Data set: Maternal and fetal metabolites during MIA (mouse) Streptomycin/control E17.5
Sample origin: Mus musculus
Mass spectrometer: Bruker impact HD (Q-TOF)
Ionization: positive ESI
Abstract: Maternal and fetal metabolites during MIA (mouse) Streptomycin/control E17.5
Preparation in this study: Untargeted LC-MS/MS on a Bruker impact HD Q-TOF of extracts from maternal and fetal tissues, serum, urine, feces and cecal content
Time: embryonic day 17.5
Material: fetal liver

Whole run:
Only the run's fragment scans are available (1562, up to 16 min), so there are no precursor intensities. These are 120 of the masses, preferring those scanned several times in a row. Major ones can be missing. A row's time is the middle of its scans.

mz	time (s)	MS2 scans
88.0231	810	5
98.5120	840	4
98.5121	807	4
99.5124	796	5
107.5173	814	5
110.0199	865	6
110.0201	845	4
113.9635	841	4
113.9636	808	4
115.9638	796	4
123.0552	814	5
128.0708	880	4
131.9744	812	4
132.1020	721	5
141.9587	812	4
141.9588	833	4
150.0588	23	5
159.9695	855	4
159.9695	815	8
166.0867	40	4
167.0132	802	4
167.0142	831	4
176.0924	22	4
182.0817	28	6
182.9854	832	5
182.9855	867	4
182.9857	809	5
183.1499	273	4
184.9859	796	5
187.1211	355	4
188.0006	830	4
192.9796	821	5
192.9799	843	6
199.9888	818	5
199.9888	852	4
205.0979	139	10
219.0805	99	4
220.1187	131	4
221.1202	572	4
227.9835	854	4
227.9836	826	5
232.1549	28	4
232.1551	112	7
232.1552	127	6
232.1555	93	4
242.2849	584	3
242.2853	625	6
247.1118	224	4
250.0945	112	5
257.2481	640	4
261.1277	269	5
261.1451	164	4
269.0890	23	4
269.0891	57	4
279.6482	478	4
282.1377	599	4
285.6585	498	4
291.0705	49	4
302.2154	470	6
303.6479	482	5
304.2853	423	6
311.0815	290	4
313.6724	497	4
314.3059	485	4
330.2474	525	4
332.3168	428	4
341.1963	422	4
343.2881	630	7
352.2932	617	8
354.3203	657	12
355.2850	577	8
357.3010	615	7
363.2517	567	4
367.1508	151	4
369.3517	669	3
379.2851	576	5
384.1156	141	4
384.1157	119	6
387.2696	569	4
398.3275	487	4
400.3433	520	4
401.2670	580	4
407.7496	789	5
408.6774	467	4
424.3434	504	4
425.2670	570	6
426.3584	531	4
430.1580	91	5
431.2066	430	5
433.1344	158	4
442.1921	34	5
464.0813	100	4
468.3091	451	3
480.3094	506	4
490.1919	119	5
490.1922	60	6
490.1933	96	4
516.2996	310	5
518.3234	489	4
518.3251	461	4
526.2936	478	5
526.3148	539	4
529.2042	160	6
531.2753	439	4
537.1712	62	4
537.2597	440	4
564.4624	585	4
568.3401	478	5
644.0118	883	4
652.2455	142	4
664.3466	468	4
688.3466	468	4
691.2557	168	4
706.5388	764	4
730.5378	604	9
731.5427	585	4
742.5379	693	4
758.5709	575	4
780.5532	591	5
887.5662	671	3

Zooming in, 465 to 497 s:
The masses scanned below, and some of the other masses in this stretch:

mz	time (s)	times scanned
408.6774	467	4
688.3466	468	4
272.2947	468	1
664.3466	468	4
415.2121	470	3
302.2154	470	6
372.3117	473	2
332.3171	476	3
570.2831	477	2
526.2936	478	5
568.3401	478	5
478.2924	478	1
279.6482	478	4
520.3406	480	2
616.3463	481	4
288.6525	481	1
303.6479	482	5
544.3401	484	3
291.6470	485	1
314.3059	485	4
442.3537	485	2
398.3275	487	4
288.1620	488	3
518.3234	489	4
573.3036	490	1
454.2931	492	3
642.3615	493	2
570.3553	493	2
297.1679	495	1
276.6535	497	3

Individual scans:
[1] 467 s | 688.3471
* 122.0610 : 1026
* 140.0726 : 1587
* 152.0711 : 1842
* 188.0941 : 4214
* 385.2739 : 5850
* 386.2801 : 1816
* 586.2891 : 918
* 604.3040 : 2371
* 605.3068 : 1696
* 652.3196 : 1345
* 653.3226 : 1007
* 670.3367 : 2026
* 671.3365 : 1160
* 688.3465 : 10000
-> Neutral losses: H2O to 670.3367. Peaks explained: 670.3367 C33H53NO11P+, 604.3040 C32H47NO8P+, 152.0711 C8H10NO2+. Best ion formula, uncertain: C33H55NO12P+.

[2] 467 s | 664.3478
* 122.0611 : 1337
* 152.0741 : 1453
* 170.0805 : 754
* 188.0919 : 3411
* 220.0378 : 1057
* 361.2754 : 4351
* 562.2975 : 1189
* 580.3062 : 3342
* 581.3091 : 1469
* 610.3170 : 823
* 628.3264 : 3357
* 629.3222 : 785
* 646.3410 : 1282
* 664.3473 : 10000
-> Neutral losses: 2 H2O to 628.3264, 3 H2O to 610.3170. Peaks explained: 628.3264 C31H51NO10P+, 580.3062 C30H47NO8P+, 562.2975 C23H49NO12P+, 361.2754 C23H37O3+, 188.0919 C8H14NO4+, 122.0611 C7H8NO+. C31H55NO12P+; most likely C31H54NO12P as [M+H]+. No structure assigned.
Candidates for C31H54NO12P [M+H]+, with the chance of each:
8% CCCCCC=CCC=CCC=CCC=CCCCC(=O)OC(CO)COP(=O)(O)OCCNCC1(O)OCC(O)C(O)C1O (in silico)
6% CCCCCC=CCC=CCC=CCC=CCCCC(=O)OCC(O)COP(=O)(O)OCCNCC1(O)OCC(O)C(O)C1O (in silico)
86% something else

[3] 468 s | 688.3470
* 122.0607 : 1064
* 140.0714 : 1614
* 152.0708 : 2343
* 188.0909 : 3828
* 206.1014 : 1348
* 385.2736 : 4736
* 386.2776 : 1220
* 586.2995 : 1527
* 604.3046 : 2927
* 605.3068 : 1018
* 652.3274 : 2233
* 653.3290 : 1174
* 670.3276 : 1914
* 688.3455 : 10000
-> Neutral losses: 2 H2O to 652.3274. Assigned ions: 652.3274 C33H51NO10P+, 604.3046 C32H47NO8P+, 152.0708 C8H10NO2+, 140.0714 C7H10NO2+. [M+H]+ of C33H54NO12P; a weak lead is CCC=CCC=CCC=CCC=CCC=CCC=CCCC(=O)OC(CO)COP(=O)(O)OCCNCC1(O)OCC(O)C(O)C1O or something close to it.
Candidates for C33H54NO12P [M+H]+, with the chance of each:
37% CCC=CCC=CCC=CCC=CCC=CCC=CCCC(=O)OC(CO)COP(=O)(O)OCCNCC1(O)OCC(O)C(O)C1O
33% CCC=CCC=CCC=CCC=CCC=CCC=CCCC(=O)OCC(O)COP(=O)(O)OCCNCC1(O)OCC(O)C(O)C1O
30% something else

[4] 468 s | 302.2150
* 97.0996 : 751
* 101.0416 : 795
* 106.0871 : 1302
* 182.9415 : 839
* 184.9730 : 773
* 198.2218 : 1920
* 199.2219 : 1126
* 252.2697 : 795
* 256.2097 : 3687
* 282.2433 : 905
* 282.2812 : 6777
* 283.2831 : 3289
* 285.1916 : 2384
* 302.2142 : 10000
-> Neutral losses: CH2O2 to 256.2097. Best ion formula, uncertain: C16H32NO2S+. A better scan would help confirm this.

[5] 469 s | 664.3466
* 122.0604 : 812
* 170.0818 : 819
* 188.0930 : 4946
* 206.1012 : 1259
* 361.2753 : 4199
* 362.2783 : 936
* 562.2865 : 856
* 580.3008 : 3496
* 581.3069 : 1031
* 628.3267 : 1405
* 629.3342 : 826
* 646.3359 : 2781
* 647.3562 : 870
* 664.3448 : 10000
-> Neutral losses: H2O to 646.3359, 2 H2O to 628.3267. Assigned product ions: 361.2753 C23H37O3+, 188.0930 C8H14NO4+. C31H55NO12P+; most likely C31H54NO12P as [M+H]+. No structure assigned.
Candidates for C31H54NO12P [M+H]+, with the chance of each:
8% CCCCCC=CCC=CCC=CCC=CCCCC(=O)OC(CO)COP(=O)(O)OCCNCC1(O)OCC(O)C(O)C1O (in silico)
6% CCCCCC=CCC=CCC=CCC=CCCCC(=O)OCC(O)COP(=O)(O)OCCNCC1(O)OCC(O)C(O)C1O (in silico)
86% something else

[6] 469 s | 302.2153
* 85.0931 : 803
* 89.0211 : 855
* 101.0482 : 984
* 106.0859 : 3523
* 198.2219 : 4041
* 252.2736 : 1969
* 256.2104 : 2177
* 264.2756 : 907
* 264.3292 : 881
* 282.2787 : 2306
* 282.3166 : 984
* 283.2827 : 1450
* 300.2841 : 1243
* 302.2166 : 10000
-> Neutral losses: CH2O2 to 256.2104. Peaks explained: 256.2104 C15H30NS+, 198.2219 C13H28N+, 106.0859 C4H12NO2+. Best ion formula, uncertain: C16H32NO2S+.

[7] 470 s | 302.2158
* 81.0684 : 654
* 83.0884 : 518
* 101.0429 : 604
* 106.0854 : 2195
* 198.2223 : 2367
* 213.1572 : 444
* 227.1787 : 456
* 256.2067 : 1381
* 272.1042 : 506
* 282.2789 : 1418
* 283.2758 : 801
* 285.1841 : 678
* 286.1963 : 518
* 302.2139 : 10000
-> Best ion formula, uncertain: C16H32NO2S+. A better scan would help confirm this.

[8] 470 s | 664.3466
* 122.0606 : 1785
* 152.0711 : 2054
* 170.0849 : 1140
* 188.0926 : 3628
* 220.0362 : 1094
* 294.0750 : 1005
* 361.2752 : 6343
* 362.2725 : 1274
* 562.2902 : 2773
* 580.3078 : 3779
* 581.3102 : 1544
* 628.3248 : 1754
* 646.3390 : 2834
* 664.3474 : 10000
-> Neutral losses: H2O to 646.3390, 2 H2O to 628.3248. Assigned product ions: 646.3390 C31H53NO11P+, 628.3248 C31H51NO10P+, 361.2752 C23H37O3+, 188.0926 C8H14NO4+, 152.0711 C8H10NO2+, 122.0606 C7H8NO+. Best ion formula, uncertain: C31H55NO12P+.
Candidates for C31H54NO12P [M+H]+, with the chance of each:
8% CCCCCC=CCC=CCC=CCC=CCCCC(=O)OC(CO)COP(=O)(O)OCCNCC1(O)OCC(O)C(O)C1O (in silico)
6% CCCCCC=CCC=CCC=CCC=CCCCC(=O)OCC(O)COP(=O)(O)OCCNCC1(O)OCC(O)C(O)C1O (in silico)
86% something else

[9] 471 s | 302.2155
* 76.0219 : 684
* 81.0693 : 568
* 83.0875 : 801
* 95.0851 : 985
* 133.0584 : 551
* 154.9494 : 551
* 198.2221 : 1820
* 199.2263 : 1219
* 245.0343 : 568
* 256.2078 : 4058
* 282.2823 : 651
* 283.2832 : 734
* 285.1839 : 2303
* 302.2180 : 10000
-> By mass alone: 95.0851 C7H11+, 81.0693 C6H9+. Formula: undetermined. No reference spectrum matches.

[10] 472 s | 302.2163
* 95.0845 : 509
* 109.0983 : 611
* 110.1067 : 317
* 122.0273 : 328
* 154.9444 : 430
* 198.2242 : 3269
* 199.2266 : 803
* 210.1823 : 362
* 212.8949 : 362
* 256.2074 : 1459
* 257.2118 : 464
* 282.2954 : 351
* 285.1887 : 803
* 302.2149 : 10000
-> Best ion formula, uncertain: C16H32NO2S+. A better scan would help confirm this.

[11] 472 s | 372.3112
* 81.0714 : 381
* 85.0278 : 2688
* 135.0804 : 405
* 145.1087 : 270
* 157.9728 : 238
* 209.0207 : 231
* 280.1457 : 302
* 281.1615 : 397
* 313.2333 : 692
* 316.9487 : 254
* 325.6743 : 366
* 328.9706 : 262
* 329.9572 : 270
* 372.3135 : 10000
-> Fragments: 135.0804 C9H11O+, 85.0278 C4H5O2+. The ion is C21H42NO4+.

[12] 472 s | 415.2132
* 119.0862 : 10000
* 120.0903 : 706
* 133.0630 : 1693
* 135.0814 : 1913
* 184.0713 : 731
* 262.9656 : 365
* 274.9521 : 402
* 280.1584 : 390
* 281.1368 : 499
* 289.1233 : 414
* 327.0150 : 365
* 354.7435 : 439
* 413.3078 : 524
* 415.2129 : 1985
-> Fragment formulas: 135.0814 C9H11O+, 119.0862 C9H11+. Best ion formula, uncertain: C24H31O6+.

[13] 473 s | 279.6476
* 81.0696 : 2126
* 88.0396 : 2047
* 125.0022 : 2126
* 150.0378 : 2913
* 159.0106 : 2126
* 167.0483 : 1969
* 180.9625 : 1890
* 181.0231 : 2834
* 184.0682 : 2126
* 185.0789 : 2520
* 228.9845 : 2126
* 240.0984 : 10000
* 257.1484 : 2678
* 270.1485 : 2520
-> Formula: undetermined. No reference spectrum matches.

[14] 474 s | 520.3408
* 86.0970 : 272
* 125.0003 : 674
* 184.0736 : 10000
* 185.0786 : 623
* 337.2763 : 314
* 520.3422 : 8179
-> Assigned ions: 184.0736 C5H15NO4P+, 125.0003 C2H6O4P+. Likely the lipid LPC 18:2 (C26H50NO7P, [M+H]+).

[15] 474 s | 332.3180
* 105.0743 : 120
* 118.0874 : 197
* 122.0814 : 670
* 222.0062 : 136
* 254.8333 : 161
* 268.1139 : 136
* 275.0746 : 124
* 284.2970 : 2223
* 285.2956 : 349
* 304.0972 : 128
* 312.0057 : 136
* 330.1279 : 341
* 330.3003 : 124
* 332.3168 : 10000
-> Best ion formula, uncertain: C19H42NO3+. A better scan would help confirm this.

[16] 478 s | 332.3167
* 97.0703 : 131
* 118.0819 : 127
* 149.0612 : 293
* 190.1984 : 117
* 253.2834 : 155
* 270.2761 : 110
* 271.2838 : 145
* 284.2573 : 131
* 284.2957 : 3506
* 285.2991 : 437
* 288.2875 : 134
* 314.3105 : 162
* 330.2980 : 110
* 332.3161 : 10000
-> Best ion formula, uncertain: C19H42NO3+. A better scan would help confirm this.

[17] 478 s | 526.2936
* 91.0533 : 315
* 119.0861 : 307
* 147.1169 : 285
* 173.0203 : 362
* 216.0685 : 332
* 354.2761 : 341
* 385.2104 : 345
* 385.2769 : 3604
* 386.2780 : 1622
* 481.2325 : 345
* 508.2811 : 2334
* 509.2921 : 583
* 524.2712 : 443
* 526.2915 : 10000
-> The ion is C27H45NO7P+.

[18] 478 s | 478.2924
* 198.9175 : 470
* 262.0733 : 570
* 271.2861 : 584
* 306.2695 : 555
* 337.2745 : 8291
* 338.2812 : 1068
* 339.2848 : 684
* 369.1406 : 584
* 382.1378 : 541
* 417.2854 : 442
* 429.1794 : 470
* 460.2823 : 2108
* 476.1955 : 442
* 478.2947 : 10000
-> Peaks explained: 460.2823 C23H43NO6P+, 337.2745 C21H37O3+. Lipid: LPE 18:2 (C23H44NO7P, [M+H]+). Double-bond position and branching are not determined.

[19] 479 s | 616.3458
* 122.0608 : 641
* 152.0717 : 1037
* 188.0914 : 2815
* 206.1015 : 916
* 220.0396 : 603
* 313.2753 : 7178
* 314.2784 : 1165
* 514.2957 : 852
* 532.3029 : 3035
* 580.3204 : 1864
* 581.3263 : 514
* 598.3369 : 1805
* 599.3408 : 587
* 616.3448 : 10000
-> Neutral losses: H2O to 598.3369. Assigned ions: 532.3029 C26H47NO8P+, 313.2753 C19H37O3+, 188.0914 C8H14NO4+. C27H55NO12P+; most likely C27H54NO12P as [M+H]+. No structure assigned. Class: Glycerophospholipids.
Candidates for C27H54NO12P [M+H]+, with the chance of each:
41% CCCCCCCCCCCCCCCC(=O)OCC(O)COP(=O)(O)OCCNCC1(O)OCC(O)C(O)C1O
13% CCCCCCCCCCCCCCCC(=O)OC(CO)COP(=O)(O)OCCNCC1(O)OCC(O)C(O)C1O
46% something else

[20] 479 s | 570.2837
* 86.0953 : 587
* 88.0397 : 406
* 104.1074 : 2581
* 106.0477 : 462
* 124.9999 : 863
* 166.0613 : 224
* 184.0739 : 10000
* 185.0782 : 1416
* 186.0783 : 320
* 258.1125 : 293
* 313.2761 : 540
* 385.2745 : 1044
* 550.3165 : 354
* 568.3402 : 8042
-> Assigned ions: 385.2745 C25H37O3+, 184.0739 C5H15NO4P+, 124.9999 C2H6O4P+, 104.1074 C5H14NO+. C28H45NO9P+; most likely C28H44NO9P as [M+H]+. No structure assigned. Class: Glycerophospholipids.

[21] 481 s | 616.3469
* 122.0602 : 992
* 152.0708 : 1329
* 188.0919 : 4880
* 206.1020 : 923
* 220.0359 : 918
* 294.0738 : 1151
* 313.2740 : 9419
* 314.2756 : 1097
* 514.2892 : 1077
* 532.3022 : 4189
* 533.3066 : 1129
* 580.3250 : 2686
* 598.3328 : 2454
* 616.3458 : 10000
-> Neutral losses: 2 H2O to 580.3250. C27H55NO12P+; most likely C27H54NO12P as [M+H]+. No structure assigned. Class: Glycerophospholipids.
Candidates for C27H54NO12P [M+H]+, with the chance of each:
33% CCCCCCCCCCCCCCCC(=O)OCC(O)COP(=O)(O)OCCNCC1(O)OCC(O)C(O)C1O
12% CCCCCCCCCCCCCCCC(=O)OC(CO)COP(=O)(O)OCCNCC1(O)OCC(O)C(O)C1O
55% something else

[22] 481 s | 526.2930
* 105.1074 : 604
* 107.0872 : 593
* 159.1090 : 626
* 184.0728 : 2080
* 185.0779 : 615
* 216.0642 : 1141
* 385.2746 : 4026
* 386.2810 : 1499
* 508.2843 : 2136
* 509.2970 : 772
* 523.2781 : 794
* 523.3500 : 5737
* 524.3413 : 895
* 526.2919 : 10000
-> Neutral losses: H2O to 508.2843, C2H8NO4P to 385.2746. Assigned ions: 508.2843 C27H43NO6P+, 385.2746 C25H37O3+, 184.0728 C5H15NO4P+. Best ion formula, uncertain: C27H45NO7P+.

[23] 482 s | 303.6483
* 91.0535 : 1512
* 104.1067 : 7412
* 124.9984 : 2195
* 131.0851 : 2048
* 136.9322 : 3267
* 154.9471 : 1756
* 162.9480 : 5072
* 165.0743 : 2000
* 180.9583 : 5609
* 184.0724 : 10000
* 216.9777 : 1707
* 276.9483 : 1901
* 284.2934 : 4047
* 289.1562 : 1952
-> Formula: undetermined. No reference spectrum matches.

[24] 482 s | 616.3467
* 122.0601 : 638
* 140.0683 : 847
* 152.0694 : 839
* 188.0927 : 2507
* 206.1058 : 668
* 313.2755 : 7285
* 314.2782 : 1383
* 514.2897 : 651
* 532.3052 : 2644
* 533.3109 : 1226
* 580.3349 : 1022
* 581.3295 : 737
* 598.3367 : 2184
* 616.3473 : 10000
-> Neutral losses: H2O to 598.3367. Assigned ions: 598.3367 C27H53NO11P+, 532.3052 C26H47NO8P+, 313.2755 C19H37O3+, 188.0927 C8H14NO4+. C27H55NO12P+; most likely C27H54NO12P as [M+H]+. No structure assigned. Class: Glycerophospholipids.
Candidates for C27H54NO12P [M+H]+, with the chance of each:
32% CCCCCCCCCCCCCCCC(=O)OCC(O)COP(=O)(O)OCCNCC1(O)OCC(O)C(O)C1O
12% CCCCCCCCCCCCCCCC(=O)OC(CO)COP(=O)(O)OCCNCC1(O)OCC(O)C(O)C1O
56% something else

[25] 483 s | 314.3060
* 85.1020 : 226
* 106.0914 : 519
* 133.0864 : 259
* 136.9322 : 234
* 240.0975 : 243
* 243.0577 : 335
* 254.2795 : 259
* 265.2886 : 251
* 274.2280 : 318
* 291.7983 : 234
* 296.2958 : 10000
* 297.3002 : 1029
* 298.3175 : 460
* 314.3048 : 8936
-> Neutral losses: H2O to 296.2958. C19H40NO2+; most likely C19H39NO2 as [M+H]+. No structure assigned. A better scan would help confirm this.

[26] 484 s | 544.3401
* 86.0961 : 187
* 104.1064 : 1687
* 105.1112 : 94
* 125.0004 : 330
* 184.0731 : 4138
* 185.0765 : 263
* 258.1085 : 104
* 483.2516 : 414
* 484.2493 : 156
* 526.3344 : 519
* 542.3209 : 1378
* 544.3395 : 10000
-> Fragment formulas: 184.0731 C5H15NO4P+, 125.0004 C2H6O4P+, 104.1064 C5H14NO+, 86.0961 C5H12N+. Lipid: LPC 20:4 (C28H50NO7P, [M+H]+). The chain is known only by its carbons and double bonds.

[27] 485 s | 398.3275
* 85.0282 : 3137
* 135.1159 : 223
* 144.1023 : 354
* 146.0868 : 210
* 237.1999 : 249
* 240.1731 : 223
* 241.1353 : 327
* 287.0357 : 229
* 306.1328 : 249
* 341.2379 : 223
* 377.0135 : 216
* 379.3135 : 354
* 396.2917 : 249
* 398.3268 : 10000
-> Fragment formulas: 144.1023 C7H14NO2+, 85.0282 C4H5O2+. The ion is C23H44NO4+.

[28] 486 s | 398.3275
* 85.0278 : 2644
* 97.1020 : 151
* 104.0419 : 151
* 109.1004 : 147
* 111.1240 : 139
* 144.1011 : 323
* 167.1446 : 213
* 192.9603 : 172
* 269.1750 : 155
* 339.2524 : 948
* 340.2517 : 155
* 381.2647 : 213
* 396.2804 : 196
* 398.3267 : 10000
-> Fragments: 339.2524 C20H35O4+, 269.1750 C15H25O4+, 97.1020 C7H13+, 85.0278 C4H5O2+. [M+H]+ of CAR 16:1, C23H43NO4 (rule-based lipid annotation).

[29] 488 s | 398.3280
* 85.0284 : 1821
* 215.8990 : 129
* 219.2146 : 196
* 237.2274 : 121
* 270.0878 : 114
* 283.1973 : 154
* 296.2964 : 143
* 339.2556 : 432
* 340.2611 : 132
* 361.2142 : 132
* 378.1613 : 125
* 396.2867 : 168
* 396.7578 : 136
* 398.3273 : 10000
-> Assigned ions: 296.2964 C19H38NO+, 85.0284 C4H5O2+. The ion is C23H44NO4+.

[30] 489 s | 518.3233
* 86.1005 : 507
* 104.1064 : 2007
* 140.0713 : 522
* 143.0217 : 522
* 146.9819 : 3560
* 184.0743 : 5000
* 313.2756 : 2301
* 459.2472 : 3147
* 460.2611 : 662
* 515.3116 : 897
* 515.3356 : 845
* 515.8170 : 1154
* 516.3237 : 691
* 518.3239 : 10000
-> Peaks explained: 459.2472 C21H41NaO7P+, 313.2756 C19H37O3+, 146.9819 C2H5NaO4P+, 104.1064 C5H14NO+. The ion is C24H50NNaO7P+. Class: Glycerophospholipids.

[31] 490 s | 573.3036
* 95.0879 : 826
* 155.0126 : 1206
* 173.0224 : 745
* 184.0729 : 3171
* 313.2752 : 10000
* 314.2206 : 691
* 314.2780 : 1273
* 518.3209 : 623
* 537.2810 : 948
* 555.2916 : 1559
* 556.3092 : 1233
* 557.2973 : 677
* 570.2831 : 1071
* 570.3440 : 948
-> Formula: undetermined. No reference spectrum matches.

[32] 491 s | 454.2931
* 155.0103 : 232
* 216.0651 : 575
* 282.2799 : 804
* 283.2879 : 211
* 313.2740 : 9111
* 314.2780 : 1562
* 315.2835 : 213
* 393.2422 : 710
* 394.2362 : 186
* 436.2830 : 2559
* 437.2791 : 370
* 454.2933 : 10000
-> Assigned ions: 436.2830 C21H43NO6P+, 313.2740 C19H37O3+, 282.2799 C18H36NO+. Lipid: LPE 16:0 (C21H44NO7P, [M+H]+).

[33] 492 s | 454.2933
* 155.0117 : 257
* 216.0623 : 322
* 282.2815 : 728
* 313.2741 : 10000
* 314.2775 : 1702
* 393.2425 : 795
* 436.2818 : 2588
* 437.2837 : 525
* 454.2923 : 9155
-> Fragments: 436.2818 C21H43NO6P+, 393.2425 C19H38O6P+, 313.2741 C19H37O3+. Lipid: LPE 16:0 (C21H44NO7P, [M+H]+). The spectrum gives chain length, not branching or attachment site.

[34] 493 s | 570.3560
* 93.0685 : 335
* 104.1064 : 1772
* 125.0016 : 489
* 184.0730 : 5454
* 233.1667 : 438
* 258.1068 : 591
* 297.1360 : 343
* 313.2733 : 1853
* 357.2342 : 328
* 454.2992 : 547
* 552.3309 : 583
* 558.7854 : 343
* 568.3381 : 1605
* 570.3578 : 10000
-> Fragments: 313.2733 C19H37O3+, 184.0730 C5H15NO4P+. Fragments are those of a lysophosphatidylcholine. Mass fits LPC 22:5, C30H52NO7P, as [M+H]+. The chain is known only by its carbons and double bonds.

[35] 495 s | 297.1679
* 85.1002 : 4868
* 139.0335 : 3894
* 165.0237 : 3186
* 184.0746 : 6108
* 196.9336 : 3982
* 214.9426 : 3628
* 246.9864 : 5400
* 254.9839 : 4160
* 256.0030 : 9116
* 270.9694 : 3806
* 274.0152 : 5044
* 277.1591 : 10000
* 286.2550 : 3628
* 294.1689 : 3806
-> Formula: undetermined. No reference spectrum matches.

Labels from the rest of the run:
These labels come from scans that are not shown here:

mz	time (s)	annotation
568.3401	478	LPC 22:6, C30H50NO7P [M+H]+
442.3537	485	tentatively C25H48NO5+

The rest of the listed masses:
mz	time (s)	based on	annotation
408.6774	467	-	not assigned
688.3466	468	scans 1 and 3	tentatively CCC=CCC=CCC=CCC=CCC=CCC=CCCC(=O)OC(CO)COP(=O)(O)OCCNCC1(O)OCC(O)C(O)C1O or an isomer, C33H54NO12P [M+H]+
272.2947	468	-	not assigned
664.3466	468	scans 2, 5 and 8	probably C31H54NO12P [M+H]+
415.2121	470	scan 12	tentatively C24H31O6+
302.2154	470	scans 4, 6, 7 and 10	tentatively C16H32NO2S+
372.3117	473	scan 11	C21H42NO4+
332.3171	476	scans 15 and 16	tentatively C19H42NO3+
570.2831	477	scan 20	probably C28H44NO9P [M+H]+
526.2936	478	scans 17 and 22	probably C27H45NO7P+
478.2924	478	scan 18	LPE 18:2, C23H44NO7P [M+H]+
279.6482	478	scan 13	not assigned
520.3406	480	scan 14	likely LPC 18:2, C26H50NO7P [M+H]+
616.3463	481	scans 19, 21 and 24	probably C27H54NO12P [M+H]+
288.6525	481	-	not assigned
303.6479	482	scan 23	not assigned
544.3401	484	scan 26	LPC 20:4, C28H50NO7P [M+H]+
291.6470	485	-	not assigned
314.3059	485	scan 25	probably C19H39NO2 [M+H]+
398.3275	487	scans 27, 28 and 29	CAR 16:1, C23H43NO4 [M+H]+
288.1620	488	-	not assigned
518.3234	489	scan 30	C24H50NNaO7P+
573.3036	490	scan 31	not assigned
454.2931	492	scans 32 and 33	LPE 16:0, C21H44NO7P [M+H]+
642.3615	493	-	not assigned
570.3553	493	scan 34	LPC 22:5, C30H52NO7P [M+H]+
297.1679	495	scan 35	not assigned
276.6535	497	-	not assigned